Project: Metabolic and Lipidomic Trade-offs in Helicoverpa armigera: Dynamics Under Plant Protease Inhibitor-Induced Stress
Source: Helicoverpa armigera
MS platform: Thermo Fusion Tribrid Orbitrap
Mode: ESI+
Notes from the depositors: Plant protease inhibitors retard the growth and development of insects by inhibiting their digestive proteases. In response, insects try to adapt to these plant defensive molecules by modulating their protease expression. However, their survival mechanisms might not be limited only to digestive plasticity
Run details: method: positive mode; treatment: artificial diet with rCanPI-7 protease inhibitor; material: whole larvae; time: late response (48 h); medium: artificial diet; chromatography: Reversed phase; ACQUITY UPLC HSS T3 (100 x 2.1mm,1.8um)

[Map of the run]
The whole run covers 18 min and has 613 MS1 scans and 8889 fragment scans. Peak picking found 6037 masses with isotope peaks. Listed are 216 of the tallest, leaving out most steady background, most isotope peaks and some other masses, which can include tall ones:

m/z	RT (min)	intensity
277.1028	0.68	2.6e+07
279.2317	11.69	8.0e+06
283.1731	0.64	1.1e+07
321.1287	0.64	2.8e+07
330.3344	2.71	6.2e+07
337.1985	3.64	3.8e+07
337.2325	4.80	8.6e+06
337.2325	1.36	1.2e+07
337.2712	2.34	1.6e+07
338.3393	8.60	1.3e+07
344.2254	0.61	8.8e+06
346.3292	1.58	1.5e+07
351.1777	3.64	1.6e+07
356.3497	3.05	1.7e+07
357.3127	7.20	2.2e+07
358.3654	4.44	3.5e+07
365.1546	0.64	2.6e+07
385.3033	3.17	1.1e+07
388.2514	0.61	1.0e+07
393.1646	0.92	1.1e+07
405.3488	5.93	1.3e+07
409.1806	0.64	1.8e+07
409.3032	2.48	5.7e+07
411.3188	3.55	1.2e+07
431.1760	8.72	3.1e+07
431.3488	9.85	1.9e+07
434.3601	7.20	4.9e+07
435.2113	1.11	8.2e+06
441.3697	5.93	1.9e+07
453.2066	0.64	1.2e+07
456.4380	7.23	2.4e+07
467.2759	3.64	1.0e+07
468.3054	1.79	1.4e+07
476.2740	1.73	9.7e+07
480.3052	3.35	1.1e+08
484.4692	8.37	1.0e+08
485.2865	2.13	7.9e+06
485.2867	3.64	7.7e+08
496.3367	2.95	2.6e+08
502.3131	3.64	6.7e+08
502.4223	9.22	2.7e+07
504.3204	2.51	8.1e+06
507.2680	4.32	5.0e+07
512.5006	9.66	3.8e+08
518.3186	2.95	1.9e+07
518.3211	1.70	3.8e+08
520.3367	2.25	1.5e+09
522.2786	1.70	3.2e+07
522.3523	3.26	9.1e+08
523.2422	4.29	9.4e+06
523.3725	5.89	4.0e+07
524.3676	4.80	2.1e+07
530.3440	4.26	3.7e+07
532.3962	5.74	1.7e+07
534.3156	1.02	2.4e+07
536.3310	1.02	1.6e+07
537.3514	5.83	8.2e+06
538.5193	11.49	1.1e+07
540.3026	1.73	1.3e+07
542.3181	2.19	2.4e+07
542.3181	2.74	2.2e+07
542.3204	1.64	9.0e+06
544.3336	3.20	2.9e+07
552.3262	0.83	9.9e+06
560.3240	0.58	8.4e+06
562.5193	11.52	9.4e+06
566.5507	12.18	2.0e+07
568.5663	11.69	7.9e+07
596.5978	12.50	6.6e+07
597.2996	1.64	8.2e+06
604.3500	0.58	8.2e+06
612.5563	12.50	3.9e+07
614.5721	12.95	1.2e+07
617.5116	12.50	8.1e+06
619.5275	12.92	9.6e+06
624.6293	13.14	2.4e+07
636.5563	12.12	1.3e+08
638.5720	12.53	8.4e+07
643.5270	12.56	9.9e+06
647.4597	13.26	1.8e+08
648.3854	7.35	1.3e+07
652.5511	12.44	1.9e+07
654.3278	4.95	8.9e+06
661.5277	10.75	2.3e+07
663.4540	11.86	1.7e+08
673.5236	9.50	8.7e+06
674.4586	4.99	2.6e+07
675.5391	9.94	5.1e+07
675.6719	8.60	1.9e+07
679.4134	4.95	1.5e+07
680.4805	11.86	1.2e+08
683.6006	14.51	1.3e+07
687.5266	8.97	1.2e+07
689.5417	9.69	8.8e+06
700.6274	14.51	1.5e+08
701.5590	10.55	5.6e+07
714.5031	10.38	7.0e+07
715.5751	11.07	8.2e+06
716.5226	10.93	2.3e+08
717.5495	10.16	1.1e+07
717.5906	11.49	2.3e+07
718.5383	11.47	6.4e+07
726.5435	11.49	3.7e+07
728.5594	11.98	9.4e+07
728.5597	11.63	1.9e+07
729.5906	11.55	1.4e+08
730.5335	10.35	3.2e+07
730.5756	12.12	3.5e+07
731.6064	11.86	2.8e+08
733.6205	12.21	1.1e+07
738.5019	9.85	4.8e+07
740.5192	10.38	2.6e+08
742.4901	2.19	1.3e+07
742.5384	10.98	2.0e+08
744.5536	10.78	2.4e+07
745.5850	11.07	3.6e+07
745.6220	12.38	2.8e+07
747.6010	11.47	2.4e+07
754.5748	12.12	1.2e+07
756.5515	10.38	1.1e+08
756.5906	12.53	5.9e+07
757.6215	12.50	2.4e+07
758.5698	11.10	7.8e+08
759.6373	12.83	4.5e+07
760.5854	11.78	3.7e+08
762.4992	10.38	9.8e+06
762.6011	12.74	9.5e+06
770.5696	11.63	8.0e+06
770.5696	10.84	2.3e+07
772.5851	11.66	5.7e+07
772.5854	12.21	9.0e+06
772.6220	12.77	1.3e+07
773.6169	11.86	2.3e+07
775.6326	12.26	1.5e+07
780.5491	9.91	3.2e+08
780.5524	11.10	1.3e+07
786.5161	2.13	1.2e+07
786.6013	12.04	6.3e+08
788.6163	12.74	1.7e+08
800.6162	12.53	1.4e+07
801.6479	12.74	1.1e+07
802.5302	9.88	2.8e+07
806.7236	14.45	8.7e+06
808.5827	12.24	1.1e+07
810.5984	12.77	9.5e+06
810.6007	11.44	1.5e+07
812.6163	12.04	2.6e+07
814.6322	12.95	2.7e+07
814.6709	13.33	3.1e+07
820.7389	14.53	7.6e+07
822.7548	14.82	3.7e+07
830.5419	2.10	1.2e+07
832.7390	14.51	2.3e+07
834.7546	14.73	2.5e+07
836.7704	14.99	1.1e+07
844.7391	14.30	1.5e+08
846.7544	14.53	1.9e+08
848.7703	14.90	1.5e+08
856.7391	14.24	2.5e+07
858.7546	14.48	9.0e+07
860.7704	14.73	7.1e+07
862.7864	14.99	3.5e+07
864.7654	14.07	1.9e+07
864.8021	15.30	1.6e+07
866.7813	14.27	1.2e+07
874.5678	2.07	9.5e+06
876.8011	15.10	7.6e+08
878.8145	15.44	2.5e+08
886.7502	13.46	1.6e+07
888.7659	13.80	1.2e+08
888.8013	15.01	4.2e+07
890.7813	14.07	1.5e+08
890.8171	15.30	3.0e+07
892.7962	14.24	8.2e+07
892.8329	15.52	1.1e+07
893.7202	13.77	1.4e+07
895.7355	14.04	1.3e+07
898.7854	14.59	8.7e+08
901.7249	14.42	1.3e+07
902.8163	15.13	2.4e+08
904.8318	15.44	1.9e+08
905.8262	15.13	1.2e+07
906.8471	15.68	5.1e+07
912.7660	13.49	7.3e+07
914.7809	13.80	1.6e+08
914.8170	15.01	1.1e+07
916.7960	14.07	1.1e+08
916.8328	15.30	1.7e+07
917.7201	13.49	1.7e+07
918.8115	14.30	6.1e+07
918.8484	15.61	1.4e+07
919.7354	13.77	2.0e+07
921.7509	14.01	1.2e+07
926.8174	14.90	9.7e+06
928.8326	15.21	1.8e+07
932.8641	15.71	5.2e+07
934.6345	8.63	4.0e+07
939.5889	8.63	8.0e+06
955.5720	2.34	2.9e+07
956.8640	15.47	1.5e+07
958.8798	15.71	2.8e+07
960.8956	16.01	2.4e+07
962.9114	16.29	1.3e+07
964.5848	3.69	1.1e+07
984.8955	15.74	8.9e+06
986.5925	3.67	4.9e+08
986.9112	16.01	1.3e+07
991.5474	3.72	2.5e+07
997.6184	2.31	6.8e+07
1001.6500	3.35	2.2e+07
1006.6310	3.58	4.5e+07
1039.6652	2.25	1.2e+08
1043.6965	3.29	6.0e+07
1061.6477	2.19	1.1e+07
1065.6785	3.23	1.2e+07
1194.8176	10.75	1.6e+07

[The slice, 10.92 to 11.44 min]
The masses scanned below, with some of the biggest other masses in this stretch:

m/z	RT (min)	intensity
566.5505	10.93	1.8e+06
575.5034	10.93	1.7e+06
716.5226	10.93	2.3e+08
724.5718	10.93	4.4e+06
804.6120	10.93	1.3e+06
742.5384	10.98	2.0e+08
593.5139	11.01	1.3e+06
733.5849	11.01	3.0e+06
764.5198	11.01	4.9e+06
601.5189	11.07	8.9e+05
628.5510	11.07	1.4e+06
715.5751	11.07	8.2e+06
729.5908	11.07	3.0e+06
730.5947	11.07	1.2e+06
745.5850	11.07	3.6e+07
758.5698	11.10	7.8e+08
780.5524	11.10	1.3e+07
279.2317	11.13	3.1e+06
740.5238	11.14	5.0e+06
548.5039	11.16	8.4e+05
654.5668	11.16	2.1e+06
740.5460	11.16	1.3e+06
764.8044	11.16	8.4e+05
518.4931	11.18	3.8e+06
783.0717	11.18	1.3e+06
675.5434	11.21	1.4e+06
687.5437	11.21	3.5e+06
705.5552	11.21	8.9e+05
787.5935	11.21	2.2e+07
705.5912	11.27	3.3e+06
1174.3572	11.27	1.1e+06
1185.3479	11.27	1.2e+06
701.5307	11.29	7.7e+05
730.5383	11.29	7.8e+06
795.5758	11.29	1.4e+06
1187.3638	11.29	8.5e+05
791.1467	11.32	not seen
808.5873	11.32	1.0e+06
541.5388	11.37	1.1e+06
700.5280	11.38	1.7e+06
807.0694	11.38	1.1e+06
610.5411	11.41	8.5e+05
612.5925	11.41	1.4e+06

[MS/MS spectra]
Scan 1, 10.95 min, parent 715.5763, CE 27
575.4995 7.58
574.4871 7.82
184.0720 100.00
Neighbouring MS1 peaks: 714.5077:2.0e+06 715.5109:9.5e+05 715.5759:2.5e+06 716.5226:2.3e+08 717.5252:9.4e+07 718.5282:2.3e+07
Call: Fragments are those of a sphingomyelin. Mass fits SM 35:2;O2, C40H79N2O6P, as [M+H]+. Only the total of carbons and double bonds is known.
Peak formulas, by exact mass: 184.0720 = C5H15NO4P+

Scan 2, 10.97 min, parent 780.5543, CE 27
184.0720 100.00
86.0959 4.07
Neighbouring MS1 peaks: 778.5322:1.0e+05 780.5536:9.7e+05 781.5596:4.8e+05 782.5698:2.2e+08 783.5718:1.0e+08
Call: PC 36:5, C44H78NO8P, [M+H]+; phosphatidylcholine by its class-specific fragments. Only the total of carbons and double bonds is known.
Peak formulas, by exact mass: 86.0959 = C5H12N+; 184.0720 = C5H15NO4P+

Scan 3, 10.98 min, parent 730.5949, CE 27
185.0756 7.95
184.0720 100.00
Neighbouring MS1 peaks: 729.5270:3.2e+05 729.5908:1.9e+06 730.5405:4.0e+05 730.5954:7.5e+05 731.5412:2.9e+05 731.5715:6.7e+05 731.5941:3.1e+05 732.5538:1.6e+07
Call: Lipid SM 36:2;O2 (C41H81N2O6P, [M+H]+); chains and positions are not fixed. The selected precursor is its M+1 isotope peak. Estimated probability 0.93.

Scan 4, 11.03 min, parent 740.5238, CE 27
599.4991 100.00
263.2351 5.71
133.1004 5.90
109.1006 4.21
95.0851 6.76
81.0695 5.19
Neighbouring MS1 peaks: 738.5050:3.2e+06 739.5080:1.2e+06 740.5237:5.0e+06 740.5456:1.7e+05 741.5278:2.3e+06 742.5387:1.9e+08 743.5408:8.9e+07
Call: PE 36:4, C41H74NO8P, [M+H]+; phosphatidylethanolamine by its class-specific fragments. Only the total of carbons and double bonds is known.
Peak formulas, by exact mass: 81.0695 = C6H9+; 95.0851 = C7H11+; 109.1006 = C8H13+; 133.1004 = C10H13+; 263.2351 = C18H31O+; 599.4991 = C39H67O4+

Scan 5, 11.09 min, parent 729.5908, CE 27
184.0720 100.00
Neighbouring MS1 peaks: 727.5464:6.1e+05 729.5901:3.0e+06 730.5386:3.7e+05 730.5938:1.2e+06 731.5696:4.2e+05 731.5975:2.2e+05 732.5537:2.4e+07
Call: Lipid SM 36:2;O2 (C41H81N2O6P, [M+H]+); chains and positions are not fixed. Estimated probability 0.98.
Peak formulas, by exact mass: 184.0720 = C5H15NO4P+

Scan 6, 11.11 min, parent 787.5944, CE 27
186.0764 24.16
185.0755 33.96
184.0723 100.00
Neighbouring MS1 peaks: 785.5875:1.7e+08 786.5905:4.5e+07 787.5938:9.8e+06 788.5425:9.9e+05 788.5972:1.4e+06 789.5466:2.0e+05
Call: Composition C43H84N2O8P+; not identified further. Another ion of the same compound would help confirm this. Estimated probability 0.97.
Peak formulas, by exact mass: 184.0723 = C5H15NO4P+

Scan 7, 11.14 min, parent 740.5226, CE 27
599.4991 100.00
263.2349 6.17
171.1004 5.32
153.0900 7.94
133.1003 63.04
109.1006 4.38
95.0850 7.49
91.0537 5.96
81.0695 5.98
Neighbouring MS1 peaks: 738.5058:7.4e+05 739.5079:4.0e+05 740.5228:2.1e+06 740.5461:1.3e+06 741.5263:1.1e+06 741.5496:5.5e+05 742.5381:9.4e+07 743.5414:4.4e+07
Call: Fragments are those of a phosphatidylethanolamine. Mass fits PE 36:4, C41H74NO8P, as [M+H]+. Sum composition; the individual chains are not resolved.
Peak formulas, by exact mass: 81.0695 = C6H9+; 91.0537 = C7H7+; 95.0850 = C7H11+; 109.1006 = C8H13+; 133.1003 = C10H13+; 153.0900 = C9H13O2+; 171.1004 = C9H15O3+; 263.2349 = C18H31O+; 599.4991 = C39H67O4+

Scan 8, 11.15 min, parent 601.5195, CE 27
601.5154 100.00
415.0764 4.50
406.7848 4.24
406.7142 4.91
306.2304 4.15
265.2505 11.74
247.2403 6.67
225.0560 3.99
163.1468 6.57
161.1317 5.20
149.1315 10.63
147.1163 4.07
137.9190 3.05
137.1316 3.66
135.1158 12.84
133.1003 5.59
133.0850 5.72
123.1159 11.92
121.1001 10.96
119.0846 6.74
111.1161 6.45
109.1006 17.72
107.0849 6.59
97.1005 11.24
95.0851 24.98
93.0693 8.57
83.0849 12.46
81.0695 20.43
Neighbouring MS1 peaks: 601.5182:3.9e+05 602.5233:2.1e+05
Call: C39H69O4+; most likely C39H70O5 as [M+H-H2O]+. No structure assigned. Estimated probability 0.92. Likely class: Glycerolipids.
Peak formulas, by exact mass: 81.0695 = C6H9+; 83.0849 = C6H11+; 93.0693 = C7H9+; 95.0851 = C7H11+; 97.1005 = C7H13+; 107.0849 = C8H11+; 109.1006 = C8H13+; 111.1161 = C8H15+; 119.0846 = C9H11+; 121.1001 = C9H13+; 123.1159 = C9H15+; 133.1003 = C10H13+; 135.1158 = C10H15+; 137.1316 = C10H17+; 147.1163 = C11H15+; 149.1315 = C11H17+; 161.1317 = C12H17+; 163.1468 = C12H19+; 247.2403 = C18H31+; 265.2505 = C18H33O+; 601.5154 = C39H69O4+ (precursor)

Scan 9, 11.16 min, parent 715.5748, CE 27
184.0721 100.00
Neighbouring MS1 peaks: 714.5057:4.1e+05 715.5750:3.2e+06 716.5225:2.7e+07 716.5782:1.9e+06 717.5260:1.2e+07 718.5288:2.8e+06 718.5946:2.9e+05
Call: Level 3: SM 35:2;O2 | C40H79N2O6P | [M+H]+. Only the total of carbons and double bonds is known.
Peak formulas, by exact mass: 184.0721 = C5H15NO4P+

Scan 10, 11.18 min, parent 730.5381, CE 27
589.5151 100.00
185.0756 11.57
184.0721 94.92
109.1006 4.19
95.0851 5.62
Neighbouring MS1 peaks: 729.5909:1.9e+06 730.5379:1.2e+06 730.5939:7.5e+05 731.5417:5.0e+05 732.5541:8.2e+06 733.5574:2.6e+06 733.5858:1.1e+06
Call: Composition C40H77NO8P+; not identified further. Estimated probability 0.99. Likely class: Glycerophospholipids.
Peak formulas, by exact mass: 95.0851 = C7H11+; 109.1006 = C8H13+; 184.0721 = C5H15NO4P+; 589.5151 = C38H69O4+

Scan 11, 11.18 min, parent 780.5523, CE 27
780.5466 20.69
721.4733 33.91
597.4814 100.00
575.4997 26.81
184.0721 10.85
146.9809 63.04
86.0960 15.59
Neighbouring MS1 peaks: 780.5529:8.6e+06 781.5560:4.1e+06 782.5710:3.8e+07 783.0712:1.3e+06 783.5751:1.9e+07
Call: C42H80NNaO8P+; most likely C42H80NO8P as [M+Na]+. No structure assigned. Estimated probability 0.99. Likely class: Glycerophospholipids.
Peak formulas, by exact mass: 86.0960 = C5H12N+; 146.9809 = C2H5NaO4P+; 721.4733 = C39H71NaO8P+; 780.5466 = C42H80NNaO8P+ (precursor)

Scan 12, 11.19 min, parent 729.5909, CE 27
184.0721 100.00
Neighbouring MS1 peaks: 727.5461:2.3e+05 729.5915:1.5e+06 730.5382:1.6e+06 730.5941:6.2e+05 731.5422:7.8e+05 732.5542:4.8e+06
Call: Lipid SM 36:2;O2 (C41H81N2O6P, [M+H]+); chains and positions are not fixed. Estimated probability 0.98.
Peak formulas, by exact mass: 184.0721 = C5H15NO4P+

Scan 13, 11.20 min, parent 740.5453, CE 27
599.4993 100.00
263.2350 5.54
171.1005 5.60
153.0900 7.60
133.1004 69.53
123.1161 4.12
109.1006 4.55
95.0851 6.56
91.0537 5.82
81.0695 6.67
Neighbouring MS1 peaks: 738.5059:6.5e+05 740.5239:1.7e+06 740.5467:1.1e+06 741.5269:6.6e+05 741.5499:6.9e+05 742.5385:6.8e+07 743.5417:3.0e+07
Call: By mass alone: 133.1004 C10H13+, 95.0851 C7H11+, 91.0537 C7H7+, 81.0695 C6H9+. Formula candidates: C45H74NO7+, score 0.37; C38H79NO10P+, score 0.26. The spectrum may be mixed.

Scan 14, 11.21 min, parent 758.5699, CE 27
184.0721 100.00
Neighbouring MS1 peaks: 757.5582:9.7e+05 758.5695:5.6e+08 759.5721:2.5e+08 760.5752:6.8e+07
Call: Appears at about the same time as scan 11, and the two masses fit one molecule, C42H80NO8P, as [M+Na]+ there and [M+H]+ here. Lipid PC 34:2 (C42H80NO8P, [M+H]+); chains and positions are not fixed. Estimated probability 0.99.
Peak formulas, by exact mass: 184.0721 = C5H15NO4P+

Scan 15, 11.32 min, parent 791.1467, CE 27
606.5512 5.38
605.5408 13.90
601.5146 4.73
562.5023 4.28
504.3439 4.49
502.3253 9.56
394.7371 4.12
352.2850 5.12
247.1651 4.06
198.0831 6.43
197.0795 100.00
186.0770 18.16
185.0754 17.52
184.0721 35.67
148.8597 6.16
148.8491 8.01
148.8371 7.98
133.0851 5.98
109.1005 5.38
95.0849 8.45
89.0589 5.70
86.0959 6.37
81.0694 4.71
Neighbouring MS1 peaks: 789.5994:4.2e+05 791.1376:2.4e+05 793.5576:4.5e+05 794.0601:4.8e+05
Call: By mass alone: 109.1005 C8H13+, 95.0849 C7H11+, 89.0589 C4H9O2+, 86.0959 C5H12N+.

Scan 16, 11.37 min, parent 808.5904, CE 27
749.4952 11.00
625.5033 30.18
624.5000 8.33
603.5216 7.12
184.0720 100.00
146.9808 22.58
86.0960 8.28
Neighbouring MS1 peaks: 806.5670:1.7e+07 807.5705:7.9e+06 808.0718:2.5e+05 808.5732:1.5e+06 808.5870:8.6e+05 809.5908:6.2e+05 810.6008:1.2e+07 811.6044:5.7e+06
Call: Best ion formula, uncertain: C46H83NO8P+. Estimated probability 0.86. Likely class: Glycerophospholipids. A better scan would help confirm this. The spectrum may be mixed.
Peak formulas, by exact mass: 86.0960 = C5H12N+; 184.0720 = C5H15NO4P+

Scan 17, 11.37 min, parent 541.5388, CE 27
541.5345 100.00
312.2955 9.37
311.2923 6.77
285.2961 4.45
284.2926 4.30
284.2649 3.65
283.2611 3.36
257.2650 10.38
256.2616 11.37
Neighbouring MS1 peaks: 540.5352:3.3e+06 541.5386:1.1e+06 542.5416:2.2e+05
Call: Best ion formula, uncertain: C34H70NO3+. The selected precursor is its M+1 isotope peak.

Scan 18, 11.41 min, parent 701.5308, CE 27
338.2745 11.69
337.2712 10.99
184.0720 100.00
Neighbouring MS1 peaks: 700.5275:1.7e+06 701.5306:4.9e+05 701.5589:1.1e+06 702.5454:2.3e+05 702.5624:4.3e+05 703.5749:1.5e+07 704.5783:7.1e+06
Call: Composition C39H75NO7P+; not identified further. Estimated probability 0.93. Likely class: Glycerophospholipids. The selected precursor is its M+1 isotope peak. The spectrum may be mixed.

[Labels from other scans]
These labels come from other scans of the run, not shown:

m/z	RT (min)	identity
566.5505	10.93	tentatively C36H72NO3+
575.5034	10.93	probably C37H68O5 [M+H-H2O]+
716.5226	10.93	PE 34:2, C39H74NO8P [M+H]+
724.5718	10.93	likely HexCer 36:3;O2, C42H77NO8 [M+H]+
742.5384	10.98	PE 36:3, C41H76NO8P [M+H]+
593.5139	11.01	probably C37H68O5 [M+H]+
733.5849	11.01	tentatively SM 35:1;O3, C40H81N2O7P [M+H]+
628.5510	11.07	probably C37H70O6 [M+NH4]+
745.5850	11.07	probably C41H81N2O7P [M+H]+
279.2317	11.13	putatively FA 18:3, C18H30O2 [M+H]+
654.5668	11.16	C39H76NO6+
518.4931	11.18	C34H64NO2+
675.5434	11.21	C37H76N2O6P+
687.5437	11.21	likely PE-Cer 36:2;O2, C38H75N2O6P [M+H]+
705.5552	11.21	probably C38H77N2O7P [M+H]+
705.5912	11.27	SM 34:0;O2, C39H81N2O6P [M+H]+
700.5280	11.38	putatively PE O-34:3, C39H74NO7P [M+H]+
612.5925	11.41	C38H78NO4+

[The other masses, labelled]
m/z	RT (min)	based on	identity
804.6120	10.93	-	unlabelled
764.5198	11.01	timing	probably [M+Na]+ of the molecule that gives 742.5384 (PE 36:3)
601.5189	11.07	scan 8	probably C39H70O5 [M+H-H2O]+
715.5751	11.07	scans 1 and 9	SM 35:2;O2, C40H79N2O6P [M+H]+
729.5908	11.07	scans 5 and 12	SM 36:2;O2, C41H81N2O6P [M+H]+
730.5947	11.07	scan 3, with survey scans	probably an isotope peak of 729.5908
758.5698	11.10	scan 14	PC 34:2, C42H80NO8P [M+H]+
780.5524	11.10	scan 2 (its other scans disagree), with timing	PC 36:5, C44H78NO8P [M+H]+, though it may just be [M+Na]+ of the molecule that gives 758.5698 (PC 34:2)
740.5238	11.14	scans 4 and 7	PE 36:4, C41H74NO8P [M+H]+
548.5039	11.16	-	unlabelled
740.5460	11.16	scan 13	unlabelled
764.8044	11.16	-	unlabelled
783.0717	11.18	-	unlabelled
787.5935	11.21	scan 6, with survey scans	probably an isotope peak of 784.5856, and not the ion that its scan alone suggests
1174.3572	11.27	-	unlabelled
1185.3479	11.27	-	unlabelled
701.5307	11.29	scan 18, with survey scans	probably an isotope peak of 700.5280
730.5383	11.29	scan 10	C40H77NO8P+
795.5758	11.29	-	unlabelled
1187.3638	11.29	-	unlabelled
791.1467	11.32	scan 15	unlabelled
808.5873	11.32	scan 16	tentatively C46H83NO8P+ (the spectrum may be mixed)
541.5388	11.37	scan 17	perhaps an isotope peak of C34H70NO3+
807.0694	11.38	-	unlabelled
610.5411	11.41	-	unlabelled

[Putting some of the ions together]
- At 10.98 min, 2 masses probably come from one molecule, PE 36:3 (C41H76NO8P): 742.5384 [M+H]+ and 764.5198 [M+Na]+.